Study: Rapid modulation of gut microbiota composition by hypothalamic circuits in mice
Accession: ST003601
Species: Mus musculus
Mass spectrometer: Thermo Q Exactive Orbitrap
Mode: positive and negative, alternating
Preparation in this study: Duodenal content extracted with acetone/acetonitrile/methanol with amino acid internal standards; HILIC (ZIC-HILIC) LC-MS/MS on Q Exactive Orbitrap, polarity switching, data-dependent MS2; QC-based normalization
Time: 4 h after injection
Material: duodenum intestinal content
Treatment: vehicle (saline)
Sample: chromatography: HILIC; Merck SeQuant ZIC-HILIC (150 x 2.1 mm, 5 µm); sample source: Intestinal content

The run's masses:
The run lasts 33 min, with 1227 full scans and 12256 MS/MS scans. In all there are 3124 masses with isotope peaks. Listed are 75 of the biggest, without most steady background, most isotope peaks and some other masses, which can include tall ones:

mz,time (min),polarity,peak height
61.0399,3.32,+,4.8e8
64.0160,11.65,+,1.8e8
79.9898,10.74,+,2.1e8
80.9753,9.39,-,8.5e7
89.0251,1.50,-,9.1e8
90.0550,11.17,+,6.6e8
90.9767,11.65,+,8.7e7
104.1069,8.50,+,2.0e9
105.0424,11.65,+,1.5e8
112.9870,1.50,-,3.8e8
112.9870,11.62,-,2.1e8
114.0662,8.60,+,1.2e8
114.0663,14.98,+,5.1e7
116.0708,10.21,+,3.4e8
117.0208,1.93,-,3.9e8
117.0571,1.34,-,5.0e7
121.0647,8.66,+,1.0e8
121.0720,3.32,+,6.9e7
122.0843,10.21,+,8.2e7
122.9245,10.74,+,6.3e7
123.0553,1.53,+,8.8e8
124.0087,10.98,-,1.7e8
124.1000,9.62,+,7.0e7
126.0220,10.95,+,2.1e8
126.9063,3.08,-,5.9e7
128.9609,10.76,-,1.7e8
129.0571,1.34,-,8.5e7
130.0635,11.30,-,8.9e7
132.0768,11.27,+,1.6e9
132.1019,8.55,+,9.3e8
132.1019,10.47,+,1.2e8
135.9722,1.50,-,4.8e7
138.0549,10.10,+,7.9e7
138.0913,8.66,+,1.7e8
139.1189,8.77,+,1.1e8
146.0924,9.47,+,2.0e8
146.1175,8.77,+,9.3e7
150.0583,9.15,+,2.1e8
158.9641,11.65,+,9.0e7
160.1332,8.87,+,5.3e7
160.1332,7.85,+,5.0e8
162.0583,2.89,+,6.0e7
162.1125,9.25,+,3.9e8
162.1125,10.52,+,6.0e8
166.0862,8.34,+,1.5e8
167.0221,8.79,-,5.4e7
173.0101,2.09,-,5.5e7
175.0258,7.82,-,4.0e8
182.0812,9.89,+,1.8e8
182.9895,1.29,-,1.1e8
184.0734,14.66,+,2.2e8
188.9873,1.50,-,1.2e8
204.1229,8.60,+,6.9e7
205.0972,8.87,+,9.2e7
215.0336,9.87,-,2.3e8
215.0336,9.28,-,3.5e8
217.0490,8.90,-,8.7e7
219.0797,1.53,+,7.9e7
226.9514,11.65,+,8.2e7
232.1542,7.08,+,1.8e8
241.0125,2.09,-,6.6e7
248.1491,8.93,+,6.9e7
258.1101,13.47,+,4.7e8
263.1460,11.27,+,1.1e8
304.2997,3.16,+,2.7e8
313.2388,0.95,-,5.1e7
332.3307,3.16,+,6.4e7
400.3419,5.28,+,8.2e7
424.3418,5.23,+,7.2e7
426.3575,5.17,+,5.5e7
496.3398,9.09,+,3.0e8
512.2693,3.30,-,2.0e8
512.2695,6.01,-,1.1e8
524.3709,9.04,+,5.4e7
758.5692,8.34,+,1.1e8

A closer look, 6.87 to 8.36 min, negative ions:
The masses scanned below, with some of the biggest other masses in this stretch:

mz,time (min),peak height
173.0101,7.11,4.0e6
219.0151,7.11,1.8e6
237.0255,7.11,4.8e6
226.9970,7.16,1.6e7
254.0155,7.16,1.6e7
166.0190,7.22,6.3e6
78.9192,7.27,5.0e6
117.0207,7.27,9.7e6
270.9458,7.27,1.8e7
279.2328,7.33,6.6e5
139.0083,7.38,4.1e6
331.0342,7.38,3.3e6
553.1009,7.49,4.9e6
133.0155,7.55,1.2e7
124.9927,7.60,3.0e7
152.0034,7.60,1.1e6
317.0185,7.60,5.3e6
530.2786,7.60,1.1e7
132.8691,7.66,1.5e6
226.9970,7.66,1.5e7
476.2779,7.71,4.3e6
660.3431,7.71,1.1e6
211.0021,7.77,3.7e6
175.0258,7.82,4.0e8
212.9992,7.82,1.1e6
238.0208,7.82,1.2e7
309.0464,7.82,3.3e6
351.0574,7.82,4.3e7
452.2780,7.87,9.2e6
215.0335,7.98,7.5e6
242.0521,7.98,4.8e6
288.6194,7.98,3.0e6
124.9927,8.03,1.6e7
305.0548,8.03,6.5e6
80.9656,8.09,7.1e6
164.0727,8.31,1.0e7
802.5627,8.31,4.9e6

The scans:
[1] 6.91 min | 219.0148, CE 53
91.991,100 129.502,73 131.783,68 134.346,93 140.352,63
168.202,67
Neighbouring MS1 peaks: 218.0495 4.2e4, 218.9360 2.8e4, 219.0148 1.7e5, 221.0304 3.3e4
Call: Tentative composition C7H7O8-. This ion alone may not settle the call. Much of the strong signal is not assigned to this ion.

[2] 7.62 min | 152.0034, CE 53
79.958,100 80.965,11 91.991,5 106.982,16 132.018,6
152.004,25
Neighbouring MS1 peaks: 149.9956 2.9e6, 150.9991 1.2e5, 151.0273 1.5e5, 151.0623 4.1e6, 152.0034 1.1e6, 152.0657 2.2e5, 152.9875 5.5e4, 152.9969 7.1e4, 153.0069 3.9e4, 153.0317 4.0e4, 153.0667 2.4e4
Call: Likely inorganic or metal-containing ion. Confidence 0.80.

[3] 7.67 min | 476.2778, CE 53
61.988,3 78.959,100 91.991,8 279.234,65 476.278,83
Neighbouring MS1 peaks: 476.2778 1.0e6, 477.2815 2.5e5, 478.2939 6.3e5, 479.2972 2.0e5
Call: Tentatively the lipid LPE 18:2 (C23H44NO7P, [M-H]-). Confidence 0.52.
Fragment ions:
- 78.959 O3P-
- 279.234 C18H31O2-
- 476.278 C23H43NO7P- (precursor)

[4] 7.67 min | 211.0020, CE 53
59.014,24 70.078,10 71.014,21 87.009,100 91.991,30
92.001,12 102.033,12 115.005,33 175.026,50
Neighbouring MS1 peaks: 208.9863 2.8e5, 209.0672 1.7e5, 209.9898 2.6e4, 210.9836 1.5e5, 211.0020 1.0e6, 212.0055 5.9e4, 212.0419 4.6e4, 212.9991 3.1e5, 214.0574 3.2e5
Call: Tentative composition C6H8ClO6-. Confidence 0.65.
Candidates for C6H8O6 [M+Cl]-, with the chance of each:
- Ascorbic acid, O=C1OC(C(O)CO)C(O)=C1O: 0.38
- other: 0.62
Fragment ions:
- 59.014 C2H3O2-
- 71.014 C3H3O2-
- 87.009 C3H3O3-

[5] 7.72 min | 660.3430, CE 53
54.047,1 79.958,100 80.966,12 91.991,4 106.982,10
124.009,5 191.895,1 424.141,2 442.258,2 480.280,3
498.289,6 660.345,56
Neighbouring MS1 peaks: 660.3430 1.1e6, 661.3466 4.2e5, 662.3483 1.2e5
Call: Ion C32H54NO11S-, likely [M-H]- of C32H55NO11S; structure open. Confidence 0.81.
Candidates for C32H55NO11S [M-H]-, with the chance of each:
- CC(CCC(=O)NCCS(=O)(=O)O)C1CCC2C3C(O)CC4CC(OC5OC(CO)C(O)C(O)C5O)CCC4(C)C3CCC12C (in silico): 0.13
- CC(CCC(=O)NCCS(=O)(=O)O)C1CCC2C3CCC4CC(OC5OC(CO)C(O)C(O)C5O)CCC4(C)C3CC(O)C12C (in silico): 0.05
- other: 0.82
Fragment ions:
- 80.966 HO3S-
- 124.009 C2H6NO3S-
- 498.289 C26H44NO6S-
- 660.345 C32H54NO11S- (precursor)

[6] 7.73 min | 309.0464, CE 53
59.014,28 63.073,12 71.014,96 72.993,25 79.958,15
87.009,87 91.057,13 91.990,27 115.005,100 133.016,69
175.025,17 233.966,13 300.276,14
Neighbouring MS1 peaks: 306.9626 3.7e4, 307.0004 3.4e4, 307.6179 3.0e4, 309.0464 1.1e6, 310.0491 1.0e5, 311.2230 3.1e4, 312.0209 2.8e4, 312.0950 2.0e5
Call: Ion C10H13O11-, likely [M-H]- of C10H14O11; structure open. A better scan would help confirm this. Confidence 0.77.
Fragment ions:
- 59.014 C2H3O2-
- 71.014 C3H3O2-
- 72.993 C2HO3-
- 87.009 C3H3O3-
- 175.025 C6H7O6-

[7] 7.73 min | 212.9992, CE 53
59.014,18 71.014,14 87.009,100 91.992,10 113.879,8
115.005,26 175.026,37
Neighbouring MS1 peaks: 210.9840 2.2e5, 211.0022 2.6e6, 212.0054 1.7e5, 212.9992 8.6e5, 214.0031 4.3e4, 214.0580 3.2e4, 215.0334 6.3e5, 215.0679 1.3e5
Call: By mass alone: 87.009 C3H3O3-, 71.014 C3H3O2-, 59.014 C2H3O2-.

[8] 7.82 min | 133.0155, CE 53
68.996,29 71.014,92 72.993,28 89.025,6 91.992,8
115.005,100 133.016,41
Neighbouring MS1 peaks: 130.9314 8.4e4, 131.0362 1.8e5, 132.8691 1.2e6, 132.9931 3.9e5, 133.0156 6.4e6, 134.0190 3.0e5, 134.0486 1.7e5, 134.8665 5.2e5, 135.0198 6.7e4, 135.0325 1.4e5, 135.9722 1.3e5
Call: Losses from the precursor: H2O to 115.005, C2H4O2 to 72.993. By mass alone: 89.025 C3H5O3-, 72.993 C2HO3-, 71.014 C3H3O2-.

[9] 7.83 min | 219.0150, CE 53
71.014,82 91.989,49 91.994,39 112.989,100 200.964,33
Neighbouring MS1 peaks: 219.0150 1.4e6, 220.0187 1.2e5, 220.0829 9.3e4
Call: Tentative composition C7H7O8-. A better scan would help confirm this.

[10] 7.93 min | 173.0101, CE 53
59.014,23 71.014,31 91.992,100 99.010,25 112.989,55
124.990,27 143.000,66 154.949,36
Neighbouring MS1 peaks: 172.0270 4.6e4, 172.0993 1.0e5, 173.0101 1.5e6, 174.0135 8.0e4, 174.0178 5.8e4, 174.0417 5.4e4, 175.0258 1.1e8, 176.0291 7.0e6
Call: Ion formula C6H5O6-; adduct and structure open.

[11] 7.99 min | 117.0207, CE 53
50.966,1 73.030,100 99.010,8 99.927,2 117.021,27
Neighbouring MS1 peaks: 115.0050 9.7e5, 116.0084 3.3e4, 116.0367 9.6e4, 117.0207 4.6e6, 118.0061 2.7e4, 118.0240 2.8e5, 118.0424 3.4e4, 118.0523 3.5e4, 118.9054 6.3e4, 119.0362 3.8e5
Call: Tentative composition C5HN4-. This ion alone may not settle the call.

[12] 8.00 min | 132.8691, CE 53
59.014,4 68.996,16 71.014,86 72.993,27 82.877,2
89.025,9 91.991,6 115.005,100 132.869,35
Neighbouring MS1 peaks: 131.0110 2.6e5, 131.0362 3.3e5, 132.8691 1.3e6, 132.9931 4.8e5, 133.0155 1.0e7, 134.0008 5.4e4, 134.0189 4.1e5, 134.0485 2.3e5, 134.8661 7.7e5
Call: Unassigned. The spectrum may be mixed.

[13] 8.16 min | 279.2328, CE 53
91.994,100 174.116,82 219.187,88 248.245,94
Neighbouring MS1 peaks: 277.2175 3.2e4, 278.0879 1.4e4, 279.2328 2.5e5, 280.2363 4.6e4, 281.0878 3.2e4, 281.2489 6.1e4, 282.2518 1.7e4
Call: Tentative composition C18H31O2-. Possibly formed in the source. Much of the strong signal is not assigned to this ion.

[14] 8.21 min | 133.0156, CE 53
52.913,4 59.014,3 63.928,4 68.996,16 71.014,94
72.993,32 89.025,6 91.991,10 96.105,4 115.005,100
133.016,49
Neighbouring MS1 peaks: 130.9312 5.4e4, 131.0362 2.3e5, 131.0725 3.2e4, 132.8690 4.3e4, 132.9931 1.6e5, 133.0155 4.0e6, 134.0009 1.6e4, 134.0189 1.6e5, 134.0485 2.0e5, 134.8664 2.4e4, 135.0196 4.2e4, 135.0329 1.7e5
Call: Tentative composition C5HN4O-. A better scan would help confirm this.

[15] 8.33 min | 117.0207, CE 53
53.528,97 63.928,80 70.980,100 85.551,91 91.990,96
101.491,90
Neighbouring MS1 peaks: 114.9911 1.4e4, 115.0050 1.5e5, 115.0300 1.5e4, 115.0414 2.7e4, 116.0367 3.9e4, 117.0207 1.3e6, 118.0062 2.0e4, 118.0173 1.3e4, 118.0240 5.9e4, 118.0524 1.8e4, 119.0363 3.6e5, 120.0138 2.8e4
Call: Ion formula C5HN4-; adduct and structure open. This ion alone may not settle the call. Much of the strong signal is not assigned to this ion.

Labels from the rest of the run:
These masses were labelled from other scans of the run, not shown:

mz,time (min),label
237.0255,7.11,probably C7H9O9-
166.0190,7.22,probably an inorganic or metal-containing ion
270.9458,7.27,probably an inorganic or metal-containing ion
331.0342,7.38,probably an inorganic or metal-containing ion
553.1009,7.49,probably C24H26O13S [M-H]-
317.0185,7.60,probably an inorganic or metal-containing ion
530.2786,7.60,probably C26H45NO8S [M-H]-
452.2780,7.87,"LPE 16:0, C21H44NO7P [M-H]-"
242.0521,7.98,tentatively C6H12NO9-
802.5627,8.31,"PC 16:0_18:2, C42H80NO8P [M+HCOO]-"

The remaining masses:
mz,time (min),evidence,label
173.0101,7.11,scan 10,probably C6H5O6-
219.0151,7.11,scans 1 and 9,tentatively C7H7O8- (the spectrum may be mixed)
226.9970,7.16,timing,probably [M+Cl]- of the molecule that gives 237.0255 (C6H8O7)
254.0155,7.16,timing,probably [M+NO3]- of the molecule that gives 237.0255 (C6H8O7)
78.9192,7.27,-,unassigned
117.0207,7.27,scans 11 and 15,tentatively C5HN4-
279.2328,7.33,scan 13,tentatively C18H31O2- (the spectrum may be mixed)
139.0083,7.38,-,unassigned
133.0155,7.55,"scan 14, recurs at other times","tentatively C5HN4O- (perhaps background, or a peak's tail)"
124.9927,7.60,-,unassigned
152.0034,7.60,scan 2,probably an inorganic or metal-containing ion
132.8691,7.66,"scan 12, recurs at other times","unassigned (perhaps background, or a peak's tail)"
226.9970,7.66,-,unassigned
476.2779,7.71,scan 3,"tentatively LPE 18:2, C23H44NO7P [M-H]-"
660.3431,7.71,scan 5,probably C32H55NO11S [M-H]-
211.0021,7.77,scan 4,"tentatively C6H8ClO6-, which with 175.0258, 238.0208 and 351.0574 fits [M+Cl]- of C6H8O6"
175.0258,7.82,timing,probably [M-H]- of the molecule that gives 211.0021 (tentatively C6H8O6)
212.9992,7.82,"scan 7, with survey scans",probably an isotope peak of 211.0021
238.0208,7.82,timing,probably [M+NO3]- of the molecule that gives 211.0021 (tentatively C6H8O6)
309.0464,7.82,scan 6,probably C10H14O11 [M-H]-
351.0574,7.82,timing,probably [2M-H]- of the molecule that gives 211.0021 (tentatively C6H8O6)
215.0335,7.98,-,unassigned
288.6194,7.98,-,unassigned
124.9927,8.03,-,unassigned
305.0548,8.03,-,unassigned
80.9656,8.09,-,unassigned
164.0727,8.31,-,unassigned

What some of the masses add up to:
- At 7.11 min, 3 masses probably come from one molecule, C6H8O7: 237.0255 [M+HCOO]-, 226.9970 [M+Cl]- and 254.0155 [M+NO3]-.
- At 7.77 min, 4 masses probably come from one molecule, C6H8O6: 211.0021 [M+Cl]-, 175.0258 [M-H]-, 238.0208 [M+NO3]- and 351.0574 [2M-H]-.